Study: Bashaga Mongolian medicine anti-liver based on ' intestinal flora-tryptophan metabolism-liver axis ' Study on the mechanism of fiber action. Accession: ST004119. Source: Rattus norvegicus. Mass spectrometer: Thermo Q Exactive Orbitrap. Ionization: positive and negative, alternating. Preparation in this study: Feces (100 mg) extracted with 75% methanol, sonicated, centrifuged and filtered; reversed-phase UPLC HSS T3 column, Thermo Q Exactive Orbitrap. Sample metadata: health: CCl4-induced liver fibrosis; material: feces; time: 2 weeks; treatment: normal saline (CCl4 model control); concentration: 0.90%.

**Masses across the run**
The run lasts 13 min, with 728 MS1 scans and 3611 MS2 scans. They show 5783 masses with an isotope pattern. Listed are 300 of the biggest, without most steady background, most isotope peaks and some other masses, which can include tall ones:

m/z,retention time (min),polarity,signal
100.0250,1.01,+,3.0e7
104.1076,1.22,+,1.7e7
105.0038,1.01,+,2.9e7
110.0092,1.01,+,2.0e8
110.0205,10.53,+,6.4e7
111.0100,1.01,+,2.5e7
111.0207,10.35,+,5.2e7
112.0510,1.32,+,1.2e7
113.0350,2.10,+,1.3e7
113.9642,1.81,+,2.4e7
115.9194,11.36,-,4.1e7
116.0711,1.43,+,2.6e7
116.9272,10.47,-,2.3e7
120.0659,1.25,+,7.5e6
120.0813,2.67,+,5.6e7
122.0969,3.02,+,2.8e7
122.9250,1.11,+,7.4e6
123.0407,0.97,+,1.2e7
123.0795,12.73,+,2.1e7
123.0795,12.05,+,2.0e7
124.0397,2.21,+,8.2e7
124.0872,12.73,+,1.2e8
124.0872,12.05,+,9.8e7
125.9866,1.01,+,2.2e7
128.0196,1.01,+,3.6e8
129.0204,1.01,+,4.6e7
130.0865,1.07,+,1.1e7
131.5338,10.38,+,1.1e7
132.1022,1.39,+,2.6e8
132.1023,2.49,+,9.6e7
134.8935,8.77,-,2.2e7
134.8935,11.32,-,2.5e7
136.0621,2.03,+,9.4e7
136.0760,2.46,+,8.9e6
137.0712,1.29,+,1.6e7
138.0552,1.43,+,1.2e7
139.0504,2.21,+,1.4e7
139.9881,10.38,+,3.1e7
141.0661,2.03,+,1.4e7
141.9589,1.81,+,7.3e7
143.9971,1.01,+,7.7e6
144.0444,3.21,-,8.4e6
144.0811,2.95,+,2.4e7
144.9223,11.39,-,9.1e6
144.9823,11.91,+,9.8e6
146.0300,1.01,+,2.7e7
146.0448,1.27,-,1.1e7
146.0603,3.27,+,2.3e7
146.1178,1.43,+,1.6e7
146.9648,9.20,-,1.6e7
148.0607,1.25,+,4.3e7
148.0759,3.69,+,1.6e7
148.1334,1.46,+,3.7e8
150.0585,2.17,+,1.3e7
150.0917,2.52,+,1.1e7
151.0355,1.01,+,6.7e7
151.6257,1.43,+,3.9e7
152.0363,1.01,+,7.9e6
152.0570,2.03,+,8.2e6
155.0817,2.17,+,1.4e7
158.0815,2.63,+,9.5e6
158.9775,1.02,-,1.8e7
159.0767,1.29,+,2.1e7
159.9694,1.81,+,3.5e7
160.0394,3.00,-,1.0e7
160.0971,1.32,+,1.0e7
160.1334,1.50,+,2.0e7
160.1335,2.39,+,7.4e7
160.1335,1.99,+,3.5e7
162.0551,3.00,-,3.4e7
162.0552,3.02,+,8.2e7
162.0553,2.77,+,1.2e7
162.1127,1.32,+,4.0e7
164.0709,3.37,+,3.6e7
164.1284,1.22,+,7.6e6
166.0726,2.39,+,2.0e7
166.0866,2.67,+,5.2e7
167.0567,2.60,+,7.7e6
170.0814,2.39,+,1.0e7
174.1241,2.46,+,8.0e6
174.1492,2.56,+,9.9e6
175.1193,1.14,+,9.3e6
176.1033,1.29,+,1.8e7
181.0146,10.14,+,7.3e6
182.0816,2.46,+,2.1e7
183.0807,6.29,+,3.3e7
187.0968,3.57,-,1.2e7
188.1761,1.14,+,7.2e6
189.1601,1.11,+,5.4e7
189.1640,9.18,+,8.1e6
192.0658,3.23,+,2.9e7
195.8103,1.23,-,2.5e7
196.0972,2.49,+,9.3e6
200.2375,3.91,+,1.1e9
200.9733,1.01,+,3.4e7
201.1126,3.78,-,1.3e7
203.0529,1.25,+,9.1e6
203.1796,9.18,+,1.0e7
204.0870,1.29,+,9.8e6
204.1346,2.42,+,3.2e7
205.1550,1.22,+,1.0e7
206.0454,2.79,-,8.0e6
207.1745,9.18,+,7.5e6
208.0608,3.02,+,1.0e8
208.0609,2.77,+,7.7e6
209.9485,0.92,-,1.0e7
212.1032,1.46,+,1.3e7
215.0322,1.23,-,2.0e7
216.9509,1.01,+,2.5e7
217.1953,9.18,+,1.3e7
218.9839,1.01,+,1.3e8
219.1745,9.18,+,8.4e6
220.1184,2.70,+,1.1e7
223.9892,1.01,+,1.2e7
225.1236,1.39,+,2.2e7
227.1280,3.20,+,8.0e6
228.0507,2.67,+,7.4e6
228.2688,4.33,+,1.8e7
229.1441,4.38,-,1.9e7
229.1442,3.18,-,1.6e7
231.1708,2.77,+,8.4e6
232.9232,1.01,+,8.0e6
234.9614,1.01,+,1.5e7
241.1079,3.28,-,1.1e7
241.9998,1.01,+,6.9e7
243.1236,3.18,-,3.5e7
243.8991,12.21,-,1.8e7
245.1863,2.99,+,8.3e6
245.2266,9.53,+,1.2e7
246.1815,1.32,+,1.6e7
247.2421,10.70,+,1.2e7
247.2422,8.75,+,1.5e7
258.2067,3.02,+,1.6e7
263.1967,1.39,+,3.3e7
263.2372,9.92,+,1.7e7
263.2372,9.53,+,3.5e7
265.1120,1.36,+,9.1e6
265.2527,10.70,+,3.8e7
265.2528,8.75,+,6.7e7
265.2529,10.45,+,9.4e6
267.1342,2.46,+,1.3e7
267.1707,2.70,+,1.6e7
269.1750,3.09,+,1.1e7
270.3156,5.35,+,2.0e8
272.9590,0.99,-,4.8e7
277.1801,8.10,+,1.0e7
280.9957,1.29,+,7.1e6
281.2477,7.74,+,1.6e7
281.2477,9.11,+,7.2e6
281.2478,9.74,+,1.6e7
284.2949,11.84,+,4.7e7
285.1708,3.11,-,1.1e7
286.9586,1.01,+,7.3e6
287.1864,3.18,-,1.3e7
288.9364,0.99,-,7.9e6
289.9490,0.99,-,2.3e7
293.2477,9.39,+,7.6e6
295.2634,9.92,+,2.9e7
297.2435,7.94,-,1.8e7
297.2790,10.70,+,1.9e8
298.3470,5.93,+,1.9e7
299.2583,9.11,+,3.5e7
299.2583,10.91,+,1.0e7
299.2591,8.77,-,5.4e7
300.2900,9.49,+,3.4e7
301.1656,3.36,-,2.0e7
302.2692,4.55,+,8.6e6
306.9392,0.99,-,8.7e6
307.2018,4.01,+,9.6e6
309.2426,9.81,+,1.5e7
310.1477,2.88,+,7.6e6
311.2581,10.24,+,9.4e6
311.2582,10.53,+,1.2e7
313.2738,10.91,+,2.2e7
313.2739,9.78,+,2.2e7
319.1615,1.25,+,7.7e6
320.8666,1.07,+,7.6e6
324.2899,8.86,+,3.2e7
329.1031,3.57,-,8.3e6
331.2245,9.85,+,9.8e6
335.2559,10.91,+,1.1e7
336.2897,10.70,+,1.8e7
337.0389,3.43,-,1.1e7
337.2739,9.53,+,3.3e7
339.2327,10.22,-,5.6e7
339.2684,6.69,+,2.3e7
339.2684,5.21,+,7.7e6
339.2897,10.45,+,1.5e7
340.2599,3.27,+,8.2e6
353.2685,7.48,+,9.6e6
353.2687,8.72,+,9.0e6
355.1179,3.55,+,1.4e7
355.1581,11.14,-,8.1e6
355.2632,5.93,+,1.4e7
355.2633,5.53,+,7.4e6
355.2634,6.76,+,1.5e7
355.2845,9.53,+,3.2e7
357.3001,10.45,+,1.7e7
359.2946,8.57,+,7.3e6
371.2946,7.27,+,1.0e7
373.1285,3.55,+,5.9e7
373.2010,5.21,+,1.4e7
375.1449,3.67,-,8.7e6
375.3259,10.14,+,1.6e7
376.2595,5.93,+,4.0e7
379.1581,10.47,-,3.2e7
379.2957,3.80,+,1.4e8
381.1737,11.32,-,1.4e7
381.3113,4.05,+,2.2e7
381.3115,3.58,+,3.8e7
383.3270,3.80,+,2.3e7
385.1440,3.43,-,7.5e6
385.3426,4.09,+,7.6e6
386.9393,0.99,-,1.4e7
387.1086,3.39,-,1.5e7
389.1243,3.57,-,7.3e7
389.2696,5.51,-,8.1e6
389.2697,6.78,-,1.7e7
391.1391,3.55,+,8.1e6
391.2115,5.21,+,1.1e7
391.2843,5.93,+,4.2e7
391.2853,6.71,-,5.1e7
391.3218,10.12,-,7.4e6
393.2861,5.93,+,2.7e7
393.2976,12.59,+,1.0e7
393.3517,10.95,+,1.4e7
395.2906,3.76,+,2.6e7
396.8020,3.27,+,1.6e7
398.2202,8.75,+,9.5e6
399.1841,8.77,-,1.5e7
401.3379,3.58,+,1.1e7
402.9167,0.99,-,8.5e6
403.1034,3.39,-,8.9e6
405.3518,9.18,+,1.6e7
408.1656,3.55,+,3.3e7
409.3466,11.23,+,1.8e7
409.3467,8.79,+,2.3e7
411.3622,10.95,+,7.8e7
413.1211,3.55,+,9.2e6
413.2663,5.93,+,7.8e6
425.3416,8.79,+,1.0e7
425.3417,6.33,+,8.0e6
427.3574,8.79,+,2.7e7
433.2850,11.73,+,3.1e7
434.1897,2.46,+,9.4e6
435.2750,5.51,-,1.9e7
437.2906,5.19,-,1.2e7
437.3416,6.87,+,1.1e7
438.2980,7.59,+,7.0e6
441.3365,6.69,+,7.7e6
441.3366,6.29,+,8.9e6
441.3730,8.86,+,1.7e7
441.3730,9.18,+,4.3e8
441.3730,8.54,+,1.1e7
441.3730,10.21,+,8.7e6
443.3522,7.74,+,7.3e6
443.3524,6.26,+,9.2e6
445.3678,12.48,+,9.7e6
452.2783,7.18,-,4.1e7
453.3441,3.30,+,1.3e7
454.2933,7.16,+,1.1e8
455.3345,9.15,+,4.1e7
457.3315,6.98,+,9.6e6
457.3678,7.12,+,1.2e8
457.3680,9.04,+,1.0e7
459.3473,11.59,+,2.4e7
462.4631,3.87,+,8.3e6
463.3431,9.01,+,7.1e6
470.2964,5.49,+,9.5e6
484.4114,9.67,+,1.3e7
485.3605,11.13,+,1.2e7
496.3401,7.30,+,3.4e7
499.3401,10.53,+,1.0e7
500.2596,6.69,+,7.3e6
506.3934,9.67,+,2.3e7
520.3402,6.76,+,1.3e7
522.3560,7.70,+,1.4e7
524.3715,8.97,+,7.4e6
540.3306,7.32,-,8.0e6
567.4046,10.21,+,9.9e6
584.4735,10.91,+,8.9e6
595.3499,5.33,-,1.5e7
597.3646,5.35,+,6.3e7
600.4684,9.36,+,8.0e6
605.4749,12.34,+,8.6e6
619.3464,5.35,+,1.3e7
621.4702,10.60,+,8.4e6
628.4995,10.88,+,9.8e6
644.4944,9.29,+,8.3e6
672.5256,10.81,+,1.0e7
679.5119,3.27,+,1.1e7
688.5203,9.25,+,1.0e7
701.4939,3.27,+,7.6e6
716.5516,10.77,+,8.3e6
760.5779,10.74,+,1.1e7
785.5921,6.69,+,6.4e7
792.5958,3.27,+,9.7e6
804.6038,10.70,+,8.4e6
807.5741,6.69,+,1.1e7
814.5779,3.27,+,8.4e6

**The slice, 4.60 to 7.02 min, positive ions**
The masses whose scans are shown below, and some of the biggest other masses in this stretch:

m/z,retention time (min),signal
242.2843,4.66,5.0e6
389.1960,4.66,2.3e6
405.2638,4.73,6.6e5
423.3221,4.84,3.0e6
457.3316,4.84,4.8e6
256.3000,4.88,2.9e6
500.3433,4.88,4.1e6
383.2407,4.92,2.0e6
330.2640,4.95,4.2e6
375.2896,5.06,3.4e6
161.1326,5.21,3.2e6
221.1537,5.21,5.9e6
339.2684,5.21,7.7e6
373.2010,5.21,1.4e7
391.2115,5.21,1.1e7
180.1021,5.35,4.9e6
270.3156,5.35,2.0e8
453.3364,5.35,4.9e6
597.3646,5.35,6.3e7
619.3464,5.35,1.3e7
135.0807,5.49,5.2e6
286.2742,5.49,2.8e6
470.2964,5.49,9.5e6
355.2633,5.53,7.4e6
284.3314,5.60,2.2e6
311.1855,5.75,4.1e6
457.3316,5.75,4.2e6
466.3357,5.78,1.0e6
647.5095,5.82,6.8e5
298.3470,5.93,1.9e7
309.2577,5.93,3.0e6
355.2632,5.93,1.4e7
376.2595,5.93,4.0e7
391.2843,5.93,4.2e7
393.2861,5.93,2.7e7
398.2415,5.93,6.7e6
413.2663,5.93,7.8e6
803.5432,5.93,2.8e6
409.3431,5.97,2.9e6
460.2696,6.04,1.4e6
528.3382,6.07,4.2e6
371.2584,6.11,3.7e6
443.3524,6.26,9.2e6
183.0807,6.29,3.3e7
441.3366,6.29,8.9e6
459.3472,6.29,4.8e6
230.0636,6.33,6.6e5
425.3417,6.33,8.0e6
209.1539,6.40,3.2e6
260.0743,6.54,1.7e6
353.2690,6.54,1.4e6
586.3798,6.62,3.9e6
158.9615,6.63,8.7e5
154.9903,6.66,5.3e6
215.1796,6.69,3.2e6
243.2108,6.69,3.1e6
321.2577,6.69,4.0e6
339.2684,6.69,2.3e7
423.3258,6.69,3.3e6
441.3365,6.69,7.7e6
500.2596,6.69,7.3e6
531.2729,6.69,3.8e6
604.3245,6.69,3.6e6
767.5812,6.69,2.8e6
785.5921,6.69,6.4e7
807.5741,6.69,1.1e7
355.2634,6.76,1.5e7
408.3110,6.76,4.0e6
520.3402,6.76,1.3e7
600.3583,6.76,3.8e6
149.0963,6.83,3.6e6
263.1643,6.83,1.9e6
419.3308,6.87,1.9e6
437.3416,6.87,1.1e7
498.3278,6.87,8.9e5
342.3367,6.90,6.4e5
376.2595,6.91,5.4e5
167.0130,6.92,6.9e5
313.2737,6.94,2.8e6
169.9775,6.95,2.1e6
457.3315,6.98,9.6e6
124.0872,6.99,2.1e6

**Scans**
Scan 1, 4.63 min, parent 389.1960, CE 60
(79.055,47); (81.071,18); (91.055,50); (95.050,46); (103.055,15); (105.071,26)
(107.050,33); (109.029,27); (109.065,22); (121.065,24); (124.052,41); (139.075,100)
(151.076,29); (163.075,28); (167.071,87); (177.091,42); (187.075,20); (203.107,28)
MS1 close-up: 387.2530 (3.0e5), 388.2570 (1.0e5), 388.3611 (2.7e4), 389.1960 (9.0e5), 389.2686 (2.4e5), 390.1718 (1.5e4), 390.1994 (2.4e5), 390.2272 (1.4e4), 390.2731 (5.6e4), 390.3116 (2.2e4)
The ion is C22H29O6+. Confidence 1.00.
Assigned peaks: 79.055: C6H7+; 81.071: C6H9+; 91.055: C7H7+; 95.050: C6H7O+; 103.055: C8H7+; 105.071: C8H9+; 107.050: C7H7O+; 109.029: C6H5O2+; 109.065: C7H9O+; 121.065: C8H9O+; 124.052: C7H8O2+•; 139.075: C8H11O2+; 151.076: C9H11O2+; 163.075: C10H11O2+; 167.071: C9H11O3+; 177.091: C11H13O2+; 187.075: C12H11O2+; 203.107: C13H15O2+

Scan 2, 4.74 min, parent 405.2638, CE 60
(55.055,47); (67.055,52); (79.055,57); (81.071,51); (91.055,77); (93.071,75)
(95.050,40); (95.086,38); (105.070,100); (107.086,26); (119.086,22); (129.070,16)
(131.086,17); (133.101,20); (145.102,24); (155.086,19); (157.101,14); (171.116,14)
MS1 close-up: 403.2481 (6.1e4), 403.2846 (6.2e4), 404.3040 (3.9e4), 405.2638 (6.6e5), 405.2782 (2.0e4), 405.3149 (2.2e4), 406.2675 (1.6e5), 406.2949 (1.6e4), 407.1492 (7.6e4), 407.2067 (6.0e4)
Ion C24H37O5+, likely [M+H]+ of C24H36O5; structure open. Confidence 0.82.
Assigned peaks: 55.055: C4H7+; 67.055: C5H7+; 79.055: C6H7+; 81.071: C6H9+; 91.055: C7H7+; 93.071: C7H9+; 95.050: C6H7O+; 95.086: C7H11+; 105.070: C8H9+; 107.086: C8H11+; 119.086: C9H11+; 129.070: C10H9+; 131.086: C10H11+; 133.101: C10H13+; 145.102: C11H13+; 155.086: C12H11+; 157.101: C12H13+

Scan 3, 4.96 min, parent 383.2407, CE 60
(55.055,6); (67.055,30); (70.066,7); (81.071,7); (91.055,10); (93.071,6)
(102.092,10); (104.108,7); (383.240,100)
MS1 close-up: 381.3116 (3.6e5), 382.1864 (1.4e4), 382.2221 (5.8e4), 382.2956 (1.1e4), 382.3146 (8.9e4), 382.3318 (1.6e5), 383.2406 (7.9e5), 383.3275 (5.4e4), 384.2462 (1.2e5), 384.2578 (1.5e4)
By mass alone: 104.108 C5H14NO+, 102.092 C5H12NO+, 93.071 C7H9+, 91.055 C7H7+, 81.071 C6H9+, 67.055 C5H7+. Formula: undetermined. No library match.

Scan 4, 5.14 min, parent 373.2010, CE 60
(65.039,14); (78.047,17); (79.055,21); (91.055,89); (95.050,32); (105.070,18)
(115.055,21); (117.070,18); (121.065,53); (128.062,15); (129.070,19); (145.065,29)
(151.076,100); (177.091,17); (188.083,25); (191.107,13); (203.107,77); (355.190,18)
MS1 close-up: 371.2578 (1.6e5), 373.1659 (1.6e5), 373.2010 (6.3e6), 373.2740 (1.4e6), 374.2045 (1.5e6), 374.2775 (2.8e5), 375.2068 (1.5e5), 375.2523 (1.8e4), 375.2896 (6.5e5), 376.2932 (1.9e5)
The ion is C22H29O5+. Confidence 0.98.
Assigned peaks: 65.039: C5H5+; 78.047: C6H6+•; 79.055: C6H7+; 91.055: C7H7+; 95.050: C6H7O+; 105.070: C8H9+; 115.055: C9H7+; 117.070: C9H9+; 121.065: C8H9O+; 128.062: C10H8+•; 129.070: C10H9+; 145.065: C10H9O+; 151.076: C9H11O2+; 177.091: C11H13O2+; 188.083: C12H12O2+•; 191.107: C12H15O2+; 203.107: C13H15O2+

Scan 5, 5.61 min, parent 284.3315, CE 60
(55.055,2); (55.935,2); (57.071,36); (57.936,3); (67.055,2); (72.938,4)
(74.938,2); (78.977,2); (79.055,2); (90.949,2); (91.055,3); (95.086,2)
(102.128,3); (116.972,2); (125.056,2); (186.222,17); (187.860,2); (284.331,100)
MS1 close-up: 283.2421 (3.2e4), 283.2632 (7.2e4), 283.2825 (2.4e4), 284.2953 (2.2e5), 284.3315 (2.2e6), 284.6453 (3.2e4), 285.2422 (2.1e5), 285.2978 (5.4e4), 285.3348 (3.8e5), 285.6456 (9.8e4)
The ion is C19H42N+. Confidence 0.99.
Assigned peaks: 55.055: C4H7+; 57.071: C4H9+; 102.128: C6H16N+; 186.222: C12H28N+ loss of C7H14; 284.331: C19H42N+ precursor

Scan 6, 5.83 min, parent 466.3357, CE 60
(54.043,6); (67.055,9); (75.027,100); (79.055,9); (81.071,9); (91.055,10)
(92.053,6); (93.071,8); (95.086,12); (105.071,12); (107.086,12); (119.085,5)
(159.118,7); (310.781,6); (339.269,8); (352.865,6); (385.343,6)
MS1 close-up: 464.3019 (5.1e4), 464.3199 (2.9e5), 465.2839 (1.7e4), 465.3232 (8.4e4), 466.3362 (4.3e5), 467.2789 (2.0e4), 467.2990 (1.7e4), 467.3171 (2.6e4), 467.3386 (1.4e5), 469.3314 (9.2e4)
The ion is C27H48NO3S+. Confidence 0.97. Class: Steroids and steroid derivatives.
Assigned peaks: 67.055: C5H7+; 75.027: C3H7S+; 79.055: C6H7+; 81.071: C6H9+; 91.055: C7H7+; 92.053: C3H10NS+; 93.071: C7H9+; 95.086: C7H11+; 105.071: C8H9+; 107.086: C8H11+; 159.118: C12H15+; 339.269: C24H35O+

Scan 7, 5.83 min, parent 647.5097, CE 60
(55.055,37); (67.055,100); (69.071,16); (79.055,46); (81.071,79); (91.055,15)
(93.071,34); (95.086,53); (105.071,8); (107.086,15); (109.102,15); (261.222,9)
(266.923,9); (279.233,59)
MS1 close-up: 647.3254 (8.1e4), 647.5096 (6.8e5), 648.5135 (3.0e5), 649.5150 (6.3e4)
Formula C36H70O9 ([M+H]+), rings plus double bonds: 2. No structure assigned.
Assigned peaks: 55.055: C4H7+; 67.055: C5H7+; 69.071: C5H9+; 79.055: C6H7+; 81.071: C6H9+; 91.055: C7H7+; 93.071: C7H9+; 95.086: C7H11+; 105.071: C8H9+; 107.086: C8H11+; 109.102: C8H13+; 261.222: C18H29O+; 279.233: C18H31O2+

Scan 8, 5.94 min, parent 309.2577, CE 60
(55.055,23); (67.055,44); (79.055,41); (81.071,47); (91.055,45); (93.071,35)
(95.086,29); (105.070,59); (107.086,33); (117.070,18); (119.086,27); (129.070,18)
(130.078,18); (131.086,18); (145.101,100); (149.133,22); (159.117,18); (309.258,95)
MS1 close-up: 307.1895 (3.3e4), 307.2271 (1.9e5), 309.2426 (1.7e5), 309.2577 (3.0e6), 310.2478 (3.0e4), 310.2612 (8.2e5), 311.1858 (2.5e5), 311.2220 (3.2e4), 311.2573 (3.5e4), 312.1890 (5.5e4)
The ion is C23H33+. Another ion of the same compound would help confirm this. Confidence 0.94.
Assigned peaks: 55.055: C4H7+; 67.055: C5H7+; 79.055: C6H7+; 81.071: C6H9+; 91.055: C7H7+; 93.071: C7H9+; 95.086: C7H11+; 105.070: C8H9+; 107.086: C8H11+; 117.070: C9H9+; 119.086: C9H11+; 129.070: C10H9+; 130.078: C10H10+•; 131.086: C10H11+; 145.101: C11H13+; 149.133: C11H17+; 159.117: C12H15+; 309.258: C23H33+ precursor

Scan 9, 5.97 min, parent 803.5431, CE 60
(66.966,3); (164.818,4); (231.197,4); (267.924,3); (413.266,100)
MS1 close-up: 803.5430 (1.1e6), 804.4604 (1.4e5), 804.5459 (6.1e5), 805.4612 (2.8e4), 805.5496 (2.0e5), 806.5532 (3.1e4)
Best ion formula, uncertain: C48H76NaO8+.

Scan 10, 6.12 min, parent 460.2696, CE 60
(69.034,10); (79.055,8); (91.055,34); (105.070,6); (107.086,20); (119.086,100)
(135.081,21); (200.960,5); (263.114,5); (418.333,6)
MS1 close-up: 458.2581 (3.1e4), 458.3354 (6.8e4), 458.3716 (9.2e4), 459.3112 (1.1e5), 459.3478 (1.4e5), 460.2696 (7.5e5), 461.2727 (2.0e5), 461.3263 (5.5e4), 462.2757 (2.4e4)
Precursor ion composition C26H38NO6+; no structure assigned.
Assigned peaks: 69.034: C4H5O+; 79.055: C6H7+; 91.055: C7H7+; 105.070: C8H9+; 107.086: C8H11+; 119.086: C9H11+; 135.081: C9H11O+

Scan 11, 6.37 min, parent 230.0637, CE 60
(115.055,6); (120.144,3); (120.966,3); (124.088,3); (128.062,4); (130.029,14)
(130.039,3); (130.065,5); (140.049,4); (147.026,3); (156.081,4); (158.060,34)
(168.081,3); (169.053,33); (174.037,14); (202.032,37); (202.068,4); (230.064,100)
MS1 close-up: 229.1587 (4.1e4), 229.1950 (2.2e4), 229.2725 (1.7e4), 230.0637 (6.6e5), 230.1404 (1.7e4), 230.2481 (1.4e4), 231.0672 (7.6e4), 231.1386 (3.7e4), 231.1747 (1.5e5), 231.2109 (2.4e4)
The ion is C13H12NOS+. Confidence 0.94.
Assigned peaks: 115.055: C9H7+; 128.062: C10H8+•; 130.065: C9H8N+ loss of C4H4OS; 140.049: C10H6N+ loss of C3H6OS; 147.026: C9H7S+ loss of C4H5NO; 156.081: C11H10N+ loss of C2H2OS; 158.060: C10H8NO+ loss of C3H4S; 168.081: C12H10N+ loss of CH2OS; 169.053: C11H7NO+•; 174.037: C10H8NS+ loss of C3H4O; 202.032: C11H8NOS+ loss of C2H4; 230.064: C13H12NOS+ precursor

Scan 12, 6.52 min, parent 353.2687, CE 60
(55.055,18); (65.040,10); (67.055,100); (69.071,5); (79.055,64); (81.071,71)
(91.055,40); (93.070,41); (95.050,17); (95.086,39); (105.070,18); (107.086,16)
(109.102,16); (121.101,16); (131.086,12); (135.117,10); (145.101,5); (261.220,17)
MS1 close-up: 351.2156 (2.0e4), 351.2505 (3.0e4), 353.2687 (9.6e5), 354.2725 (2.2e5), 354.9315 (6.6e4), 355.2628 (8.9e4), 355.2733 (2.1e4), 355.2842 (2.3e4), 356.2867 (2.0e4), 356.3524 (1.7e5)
Tentatively the lipid MG 18:3 (C21H36O4, [M+H]+). Confidence 0.55.
Assigned peaks: 55.055: C4H7+; 65.040: C5H5+; 67.055: C5H7+; 69.071: C5H9+; 79.055: C6H7+; 81.071: C6H9+; 91.055: C7H7+; 93.070: C7H9+; 95.050: C6H7O+; 95.086: C7H11+; 105.070: C8H9+; 107.086: C8H11+; 109.102: C8H13+; 121.101: C9H13+; 131.086: C10H11+; 135.117: C10H15+; 145.101: C11H13+

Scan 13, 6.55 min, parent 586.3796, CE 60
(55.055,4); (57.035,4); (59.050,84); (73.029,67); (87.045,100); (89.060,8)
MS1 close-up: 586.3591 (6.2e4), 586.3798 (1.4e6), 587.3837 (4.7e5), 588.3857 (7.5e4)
Best ion formula, uncertain: C27H56NO12+. This spectrum alone may not be enough to confirm it. Confidence 0.71.
Assigned peaks: 57.035: C3H5O+; 59.050: C3H7O+; 73.029: C3H5O2+; 87.045: C4H7O2+; 89.060: C4H9O2+

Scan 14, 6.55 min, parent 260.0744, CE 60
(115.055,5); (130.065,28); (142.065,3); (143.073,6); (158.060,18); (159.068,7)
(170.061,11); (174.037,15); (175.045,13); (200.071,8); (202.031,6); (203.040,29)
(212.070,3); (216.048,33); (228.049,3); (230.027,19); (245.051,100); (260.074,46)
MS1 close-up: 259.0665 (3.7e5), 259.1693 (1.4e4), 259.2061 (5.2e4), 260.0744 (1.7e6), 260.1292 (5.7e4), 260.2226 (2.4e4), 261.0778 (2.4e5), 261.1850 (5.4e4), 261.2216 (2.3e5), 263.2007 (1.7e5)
Ion C14H14NO2S+, likely [M+H]+ of C14H13NO2S; structure open. Confidence 0.85.
Assigned peaks: 115.055: C9H7+; 130.065: C9H8N+; 158.060: C10H8NO+; 170.061: C11H8NO+ loss of C3H6OS; 174.037: C10H8NS+ loss of C4H6O2; 175.045: C10H9NS+•; 200.071: C12H10NO2+ loss of C2H4S; 245.051: C13H11NO2S+•; 260.074: C14H14NO2S+ precursor

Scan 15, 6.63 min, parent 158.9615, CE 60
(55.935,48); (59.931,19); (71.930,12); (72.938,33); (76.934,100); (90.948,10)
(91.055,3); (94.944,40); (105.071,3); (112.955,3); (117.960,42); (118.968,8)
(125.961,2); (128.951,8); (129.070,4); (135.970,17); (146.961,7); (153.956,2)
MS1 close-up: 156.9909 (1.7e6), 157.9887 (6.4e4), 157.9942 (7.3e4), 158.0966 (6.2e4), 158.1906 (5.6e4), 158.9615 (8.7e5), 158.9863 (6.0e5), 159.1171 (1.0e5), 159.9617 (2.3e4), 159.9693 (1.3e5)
Likely salt cluster ion. Confidence 0.80.

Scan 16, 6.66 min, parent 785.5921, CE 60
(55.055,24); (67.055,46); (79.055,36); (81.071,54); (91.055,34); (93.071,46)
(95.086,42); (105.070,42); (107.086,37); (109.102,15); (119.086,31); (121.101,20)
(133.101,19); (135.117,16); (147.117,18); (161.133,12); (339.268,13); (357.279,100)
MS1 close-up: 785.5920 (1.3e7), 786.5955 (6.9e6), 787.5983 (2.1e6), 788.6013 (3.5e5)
The ion is C48H81O8+. Confidence 1.00.
Assigned peaks: 55.055: C4H7+; 67.055: C5H7+; 79.055: C6H7+; 81.071: C6H9+; 91.055: C7H7+; 93.071: C7H9+; 95.086: C7H11+; 105.070: C8H9+; 107.086: C8H11+; 109.102: C8H13+; 119.086: C9H11+; 121.101: C9H13+; 133.101: C10H13+; 135.117: C10H15+; 147.117: C11H15+; 161.133: C12H17+

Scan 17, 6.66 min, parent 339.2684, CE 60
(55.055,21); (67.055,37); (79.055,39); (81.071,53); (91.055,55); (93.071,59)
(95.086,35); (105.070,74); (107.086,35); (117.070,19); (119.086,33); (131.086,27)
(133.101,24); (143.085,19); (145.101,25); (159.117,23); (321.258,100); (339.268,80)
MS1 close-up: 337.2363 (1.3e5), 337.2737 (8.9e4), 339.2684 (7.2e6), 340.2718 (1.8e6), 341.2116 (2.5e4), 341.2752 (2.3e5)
The ion is C24H35O+. Confidence 0.97.
Assigned peaks: 55.055: C4H7+; 67.055: C5H7+; 79.055: C6H7+; 81.071: C6H9+; 91.055: C7H7+; 93.071: C7H9+; 95.086: C7H11+; 105.070: C8H9+; 107.086: C8H11+; 117.070: C9H9+; 119.086: C9H11+; 131.086: C10H11+; 133.101: C10H13+; 143.085: C11H11+; 145.101: C11H13+; 159.117: C12H15+; 339.268: C24H35O+ precursor

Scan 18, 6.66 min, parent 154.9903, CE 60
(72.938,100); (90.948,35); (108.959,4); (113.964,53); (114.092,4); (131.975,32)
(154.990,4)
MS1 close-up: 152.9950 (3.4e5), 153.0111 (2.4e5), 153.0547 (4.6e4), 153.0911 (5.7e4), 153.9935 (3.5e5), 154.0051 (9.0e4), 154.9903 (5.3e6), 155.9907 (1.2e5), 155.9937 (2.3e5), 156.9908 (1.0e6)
Likely inorganic or metal-containing ion. Confidence 0.80.

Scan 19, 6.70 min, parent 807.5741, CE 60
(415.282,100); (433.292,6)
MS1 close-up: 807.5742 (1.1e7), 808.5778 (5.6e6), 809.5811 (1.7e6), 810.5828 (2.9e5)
Best ion formula, uncertain: C48H80NaO8+.

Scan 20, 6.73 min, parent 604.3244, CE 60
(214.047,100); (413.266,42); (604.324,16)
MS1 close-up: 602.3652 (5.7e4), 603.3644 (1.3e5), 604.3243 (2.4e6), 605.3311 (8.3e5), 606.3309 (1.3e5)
Ion C34H47NNaO7+, likely [M+Na]+ of C34H47NO7; structure open. Confidence 0.83.
Candidates for C34H47NO7 [M+Na]+, with the chance of each: CC(CCC(=O)O)C1CCC2C3C(O)CC4CC(OC(=O)CC5C(=O)Nc6ccccc65)CCC4(C)C3CC(O)C12C (in silico) (0.20); none of these (0.80)
Assigned peaks: 214.047: C9H10O6+•; 604.324: C34H47NNaO7+ precursor

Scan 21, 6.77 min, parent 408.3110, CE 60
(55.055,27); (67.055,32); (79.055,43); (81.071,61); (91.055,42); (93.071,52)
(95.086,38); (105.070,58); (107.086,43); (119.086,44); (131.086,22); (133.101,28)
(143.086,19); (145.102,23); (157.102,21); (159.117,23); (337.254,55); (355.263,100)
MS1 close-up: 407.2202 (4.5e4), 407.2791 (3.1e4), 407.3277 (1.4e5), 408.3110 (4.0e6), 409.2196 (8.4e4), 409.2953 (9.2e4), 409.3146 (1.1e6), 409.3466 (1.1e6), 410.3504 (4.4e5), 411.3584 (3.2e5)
Ion C24H42NO4+, likely [M+NH4]+ of C24H38O4; structure open. Confidence 0.97.
Assigned peaks: 55.055: C4H7+; 67.055: C5H7+; 79.055: C6H7+; 81.071: C6H9+; 91.055: C7H7+; 93.071: C7H9+; 95.086: C7H11+; 105.070: C8H9+; 107.086: C8H11+; 119.086: C9H11+; 131.086: C10H11+; 133.101: C10H13+; 143.086: C11H11+; 145.102: C11H13+; 157.102: C12H13+; 159.117: C12H15+; 337.254: C24H33O+

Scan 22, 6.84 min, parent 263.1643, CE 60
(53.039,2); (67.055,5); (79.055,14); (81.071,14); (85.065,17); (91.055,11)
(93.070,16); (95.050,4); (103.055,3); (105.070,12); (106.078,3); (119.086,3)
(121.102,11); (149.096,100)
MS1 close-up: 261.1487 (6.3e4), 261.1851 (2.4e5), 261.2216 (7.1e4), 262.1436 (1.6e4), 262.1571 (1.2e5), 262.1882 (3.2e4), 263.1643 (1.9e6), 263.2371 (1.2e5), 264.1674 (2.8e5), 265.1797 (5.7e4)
Ion C16H23O3+, likely [M+H]+ of C16H22O3; structure open. Confidence 0.86.
Assigned peaks: 67.055: C5H7+; 79.055: C6H7+; 81.071: C6H9+; 85.065: C5H9O+; 91.055: C7H7+; 93.070: C7H9+; 105.070: C8H9+; 121.102: C9H13+; 149.096: C10H13O+

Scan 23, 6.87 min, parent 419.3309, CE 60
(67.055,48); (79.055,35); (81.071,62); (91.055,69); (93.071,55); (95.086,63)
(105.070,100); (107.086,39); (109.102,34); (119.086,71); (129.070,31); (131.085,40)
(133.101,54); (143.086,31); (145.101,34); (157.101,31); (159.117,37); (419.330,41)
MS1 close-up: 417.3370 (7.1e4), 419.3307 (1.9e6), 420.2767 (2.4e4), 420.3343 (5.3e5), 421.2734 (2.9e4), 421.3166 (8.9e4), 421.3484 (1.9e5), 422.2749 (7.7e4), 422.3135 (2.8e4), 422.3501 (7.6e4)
The ion is C30H43O+. Confidence 0.92.
Assigned peaks: 67.055: C5H7+; 79.055: C6H7+; 81.071: C6H9+; 91.055: C7H7+; 93.071: C7H9+; 95.086: C7H11+; 105.070: C8H9+; 107.086: C8H11+; 109.102: C8H13+; 119.086: C9H11+; 129.070: C10H9+; 131.085: C10H11+; 133.101: C10H13+; 143.086: C11H11+; 145.101: C11H13+; 157.101: C12H13+; 159.117: C12H15+; 419.330: C30H43O+ precursor

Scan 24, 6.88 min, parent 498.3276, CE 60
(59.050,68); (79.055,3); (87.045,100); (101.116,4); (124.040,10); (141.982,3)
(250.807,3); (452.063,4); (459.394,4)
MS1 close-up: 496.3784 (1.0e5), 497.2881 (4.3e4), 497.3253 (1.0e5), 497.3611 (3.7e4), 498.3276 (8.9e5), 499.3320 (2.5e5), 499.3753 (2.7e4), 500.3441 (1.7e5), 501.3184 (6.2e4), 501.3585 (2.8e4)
By mass alone: 124.040 C6H6NO2+, 87.045 C4H7O2+. Formula: undetermined. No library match.

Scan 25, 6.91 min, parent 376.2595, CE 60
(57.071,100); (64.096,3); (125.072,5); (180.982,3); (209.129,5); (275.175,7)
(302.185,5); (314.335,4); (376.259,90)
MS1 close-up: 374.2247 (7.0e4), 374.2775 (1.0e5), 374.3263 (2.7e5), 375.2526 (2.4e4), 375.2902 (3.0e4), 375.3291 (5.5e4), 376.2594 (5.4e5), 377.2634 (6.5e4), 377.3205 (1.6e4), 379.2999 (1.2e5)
Tentatively CC(C)(C)C(=O)Nc1cc(NC(=O)C(C)(C)C)cc(NC(=O)C(C)(C)C)c1 or a related isomer (C21H33N3O3, [M+H]+). Confidence 0.51.
Candidates for C21H33N3O3 [M+H]+, with the chance of each: CC(C)(C)C(=O)Nc1cc(NC(=O)C(C)(C)C)cc(NC(=O)C(C)(C)C)c1 (0.39); CC(C)CC(=O)Nc1cc(NC(=O)C(C)(C)C)cc(NC(=O)C(C)(C)C)c1 (0.07); CC(C)(C)C(=O)Nc1cccc(NC(=O)C(C)(C)C)c1NC(=O)C(C)(C)C (0.03); CC(C)(C)C(=O)Nc1ccc(NC(=O)C(C)(C)C)c(NC(=O)C(C)(C)C)c1 (0.03); none of these (0.48)
Assigned peaks: 57.071: C4H9+; 125.072: C6H9N2O+; 209.129: C11H17N2O2+; 376.259: C21H34N3O3+ precursor

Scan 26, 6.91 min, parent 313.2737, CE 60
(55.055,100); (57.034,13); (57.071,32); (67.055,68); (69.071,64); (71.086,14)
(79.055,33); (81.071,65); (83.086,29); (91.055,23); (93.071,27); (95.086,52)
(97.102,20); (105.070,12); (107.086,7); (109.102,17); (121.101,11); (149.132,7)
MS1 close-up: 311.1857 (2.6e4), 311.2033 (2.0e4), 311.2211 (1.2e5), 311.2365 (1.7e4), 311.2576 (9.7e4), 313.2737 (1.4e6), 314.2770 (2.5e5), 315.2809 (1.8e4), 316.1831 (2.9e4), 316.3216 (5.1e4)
Tentatively the lipid FA 18:1;O methyl ester (C19H36O3, [M+H]+). Confidence 0.85.
Assigned peaks: 55.055: C4H7+; 57.034: C3H5O+; 57.071: C4H9+; 67.055: C5H7+; 69.071: C5H9+; 71.086: C5H11+; 79.055: C6H7+; 81.071: C6H9+; 83.086: C6H11+; 91.055: C7H7+; 93.071: C7H9+; 95.086: C7H11+; 97.102: C7H13+; 105.070: C8H9+; 107.086: C8H11+; 109.102: C8H13+; 121.101: C9H13+

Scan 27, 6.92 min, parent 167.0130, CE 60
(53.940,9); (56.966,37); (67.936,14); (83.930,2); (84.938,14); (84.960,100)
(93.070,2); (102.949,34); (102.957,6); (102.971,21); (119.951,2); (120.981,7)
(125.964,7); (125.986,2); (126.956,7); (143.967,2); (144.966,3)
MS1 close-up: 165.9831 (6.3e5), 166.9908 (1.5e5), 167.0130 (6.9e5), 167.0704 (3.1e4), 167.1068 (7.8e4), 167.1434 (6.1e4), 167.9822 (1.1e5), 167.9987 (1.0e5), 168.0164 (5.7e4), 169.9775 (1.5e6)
Likely inorganic or metal-containing ion. A better scan would help confirm this. Confidence 0.78.

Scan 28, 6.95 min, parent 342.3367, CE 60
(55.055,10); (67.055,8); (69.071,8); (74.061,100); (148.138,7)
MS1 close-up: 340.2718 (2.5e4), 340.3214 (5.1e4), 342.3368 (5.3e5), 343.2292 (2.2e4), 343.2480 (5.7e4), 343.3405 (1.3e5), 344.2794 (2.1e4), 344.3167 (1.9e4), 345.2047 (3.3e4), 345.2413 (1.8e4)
Best ion formula, uncertain: C21H44NO2+. Confidence 0.90.
Candidates, with the chance of each: 1-amino-3-octadec-9-enoxypropan-2-ol, CCCCCCCCC=CCCCCCCCCOCC(O)CN as [M+H]+ (0.07); dihydroxy-[(Z)-icos-11-en-2-yl]-methylazanium, CCCCCCCCC=CCCCCCCCCC(C)[N+](C)(O)O as [M]+ (0.04); none of these (0.89)
Assigned peaks: 55.055: C4H7+; 67.055: C5H7+; 69.071: C5H9+; 74.061: C3H8NO+

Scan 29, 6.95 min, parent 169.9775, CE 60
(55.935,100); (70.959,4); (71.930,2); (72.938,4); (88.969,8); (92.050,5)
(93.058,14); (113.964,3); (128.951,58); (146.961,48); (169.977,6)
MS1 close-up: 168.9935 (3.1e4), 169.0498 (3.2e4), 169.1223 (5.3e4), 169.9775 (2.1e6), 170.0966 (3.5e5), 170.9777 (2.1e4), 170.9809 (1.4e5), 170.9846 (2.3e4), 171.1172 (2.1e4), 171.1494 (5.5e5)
Likely inorganic or metal-containing ion. Confidence 0.80.

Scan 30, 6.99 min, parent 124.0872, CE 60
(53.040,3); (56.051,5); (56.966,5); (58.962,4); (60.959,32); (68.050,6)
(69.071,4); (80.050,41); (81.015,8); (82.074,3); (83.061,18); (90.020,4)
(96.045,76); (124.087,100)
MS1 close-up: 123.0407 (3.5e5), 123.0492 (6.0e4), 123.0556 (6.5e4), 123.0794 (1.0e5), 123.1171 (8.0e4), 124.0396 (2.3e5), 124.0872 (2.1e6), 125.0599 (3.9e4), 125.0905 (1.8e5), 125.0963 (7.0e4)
Best ion formula, uncertain: C6H10N3+. This spectrum alone may not be enough to confirm it.

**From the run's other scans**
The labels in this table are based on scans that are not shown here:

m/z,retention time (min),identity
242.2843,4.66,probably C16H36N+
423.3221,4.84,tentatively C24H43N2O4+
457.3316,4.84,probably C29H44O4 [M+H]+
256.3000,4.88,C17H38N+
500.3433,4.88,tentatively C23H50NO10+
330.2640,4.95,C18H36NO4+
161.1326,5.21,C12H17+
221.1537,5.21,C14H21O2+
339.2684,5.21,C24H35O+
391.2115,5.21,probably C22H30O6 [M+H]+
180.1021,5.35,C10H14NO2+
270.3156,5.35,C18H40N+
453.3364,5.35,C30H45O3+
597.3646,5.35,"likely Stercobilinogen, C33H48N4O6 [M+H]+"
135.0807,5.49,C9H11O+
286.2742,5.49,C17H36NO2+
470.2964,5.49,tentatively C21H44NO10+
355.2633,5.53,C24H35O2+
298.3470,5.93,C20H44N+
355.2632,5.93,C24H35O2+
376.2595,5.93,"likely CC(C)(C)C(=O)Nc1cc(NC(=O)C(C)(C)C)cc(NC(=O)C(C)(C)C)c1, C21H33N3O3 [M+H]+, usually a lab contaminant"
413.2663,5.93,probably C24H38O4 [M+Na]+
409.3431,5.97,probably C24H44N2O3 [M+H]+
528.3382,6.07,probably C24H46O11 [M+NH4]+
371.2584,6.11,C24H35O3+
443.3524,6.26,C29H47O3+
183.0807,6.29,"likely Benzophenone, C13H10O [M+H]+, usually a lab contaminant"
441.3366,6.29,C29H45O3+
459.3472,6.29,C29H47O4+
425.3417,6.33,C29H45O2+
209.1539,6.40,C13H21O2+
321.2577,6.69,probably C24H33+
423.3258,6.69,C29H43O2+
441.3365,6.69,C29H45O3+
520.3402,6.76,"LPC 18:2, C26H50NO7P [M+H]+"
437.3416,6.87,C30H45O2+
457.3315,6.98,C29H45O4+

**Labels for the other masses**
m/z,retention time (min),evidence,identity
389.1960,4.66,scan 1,C22H29O6+
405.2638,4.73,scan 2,probably C24H36O5 [M+H]+
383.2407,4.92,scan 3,unlabelled
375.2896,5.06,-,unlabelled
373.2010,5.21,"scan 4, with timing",probably [M+H-H2O]+ of the molecule that gives 391.2115 (C22H30O6)
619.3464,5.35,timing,probably [M+Na]+ of the molecule that gives 597.3646 (likely Stercobilinogen)
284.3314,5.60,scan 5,C19H42N+
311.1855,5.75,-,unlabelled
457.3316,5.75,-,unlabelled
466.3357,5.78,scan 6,C27H48NO3S+
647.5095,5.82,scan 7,probably C36H70O9 [M+H]+
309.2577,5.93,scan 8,probably C23H33+
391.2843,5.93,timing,probably [M+H]+ of the molecule that gives 413.2663 (C24H38O4)
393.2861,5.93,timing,"probably [M+NH4]+ of the molecule that gives 376.2595 (C21H33N3O3), usually a lab contaminant"
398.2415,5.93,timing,"probably [M+Na]+ of the molecule that gives 376.2595 (C21H33N3O3), usually a lab contaminant"
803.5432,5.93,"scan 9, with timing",probably [2M+Na]+ of the molecule that gives 413.2663 (C24H38O4)
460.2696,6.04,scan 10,C26H38NO6+
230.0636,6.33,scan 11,C13H12NOS+
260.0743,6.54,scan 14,probably C14H13NO2S [M+H]+
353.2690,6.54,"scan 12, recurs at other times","tentatively MG 18:3, C21H36O4 [M+H]+ (perhaps background, or a peak's tail)"
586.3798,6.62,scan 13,tentatively C27H56NO12+
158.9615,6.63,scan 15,probably a salt cluster ion
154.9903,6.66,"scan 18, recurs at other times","probably an inorganic or metal-containing ion (perhaps background, or a peak's tail)"
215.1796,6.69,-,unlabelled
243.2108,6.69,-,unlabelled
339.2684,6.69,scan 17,C24H35O+
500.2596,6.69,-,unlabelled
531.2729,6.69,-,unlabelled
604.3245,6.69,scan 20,probably C34H47NO7 [M+Na]+
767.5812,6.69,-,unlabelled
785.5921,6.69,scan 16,C48H81O8+
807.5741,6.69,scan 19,tentatively C48H80NaO8+
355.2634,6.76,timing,probably [M+H-2H2O]+ of the molecule that gives 408.3110 (C24H38O4)
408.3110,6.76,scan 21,probably C24H38O4 [M+NH4]+
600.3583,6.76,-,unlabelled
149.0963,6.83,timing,probably an in-source fragment of the molecule that gives 263.1643 (C16H22O3)
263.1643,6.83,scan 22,probably C16H22O3 [M+H]+
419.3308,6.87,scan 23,C30H43O+
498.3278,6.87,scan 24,unlabelled
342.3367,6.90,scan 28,tentatively C21H44NO2+
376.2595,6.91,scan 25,"tentatively CC(C)(C)C(=O)Nc1cc(NC(=O)C(C)(C)C)cc(NC(=O)C(C)(C)C)c1 or an isomer, C21H33N3O3 [M+H]+, usually a lab contaminant"
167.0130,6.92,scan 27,probably an inorganic or metal-containing ion
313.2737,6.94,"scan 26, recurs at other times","tentatively FA 18:1;O methyl ester, C19H36O3 [M+H]+ (perhaps background, or a peak's tail)"
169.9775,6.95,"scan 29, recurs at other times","probably an inorganic or metal-containing ion (perhaps background, or a peak's tail)"
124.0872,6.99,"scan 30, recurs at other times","tentatively C6H10N3+ (perhaps background, or a peak's tail)"

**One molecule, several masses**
- At 5.21 min, 2 masses probably come from one molecule, C22H30O6: 391.2115 [M+H]+ and 373.2010 [M+H-H2O]+.
- At 5.35 min, 2 masses probably come from one molecule, likely Stercobilinogen (C33H48N4O6): 597.3646 [M+H]+ and 619.3464 [M+Na]+.
- At 5.93 min, 3 masses probably come from one molecule, likely CC(C)(C)C(=O)Nc1cc(NC(=O)C(C)(C)C)cc(NC(=O)C(C)(C)C)c1 (C21H33N3O3), usually a lab contaminant: 376.2595 [M+H]+, 398.2415 [M+Na]+ and 393.2861 [M+NH4]+.
- At 5.93 min, 3 masses probably come from one molecule, C24H38O4: 413.2663 [M+Na]+, 391.2843 [M+H]+ and 803.5432 [2M+Na]+.
- At 6.76 min, 2 masses probably come from one molecule, C24H38O4: 408.3110 [M+NH4]+ and 355.2634 [M+H-2H2O]+.
- At 6.83 min, 2 masses probably come from one molecule, C16H22O3: 263.1643 [M+H]+ and 149.0963 fragment.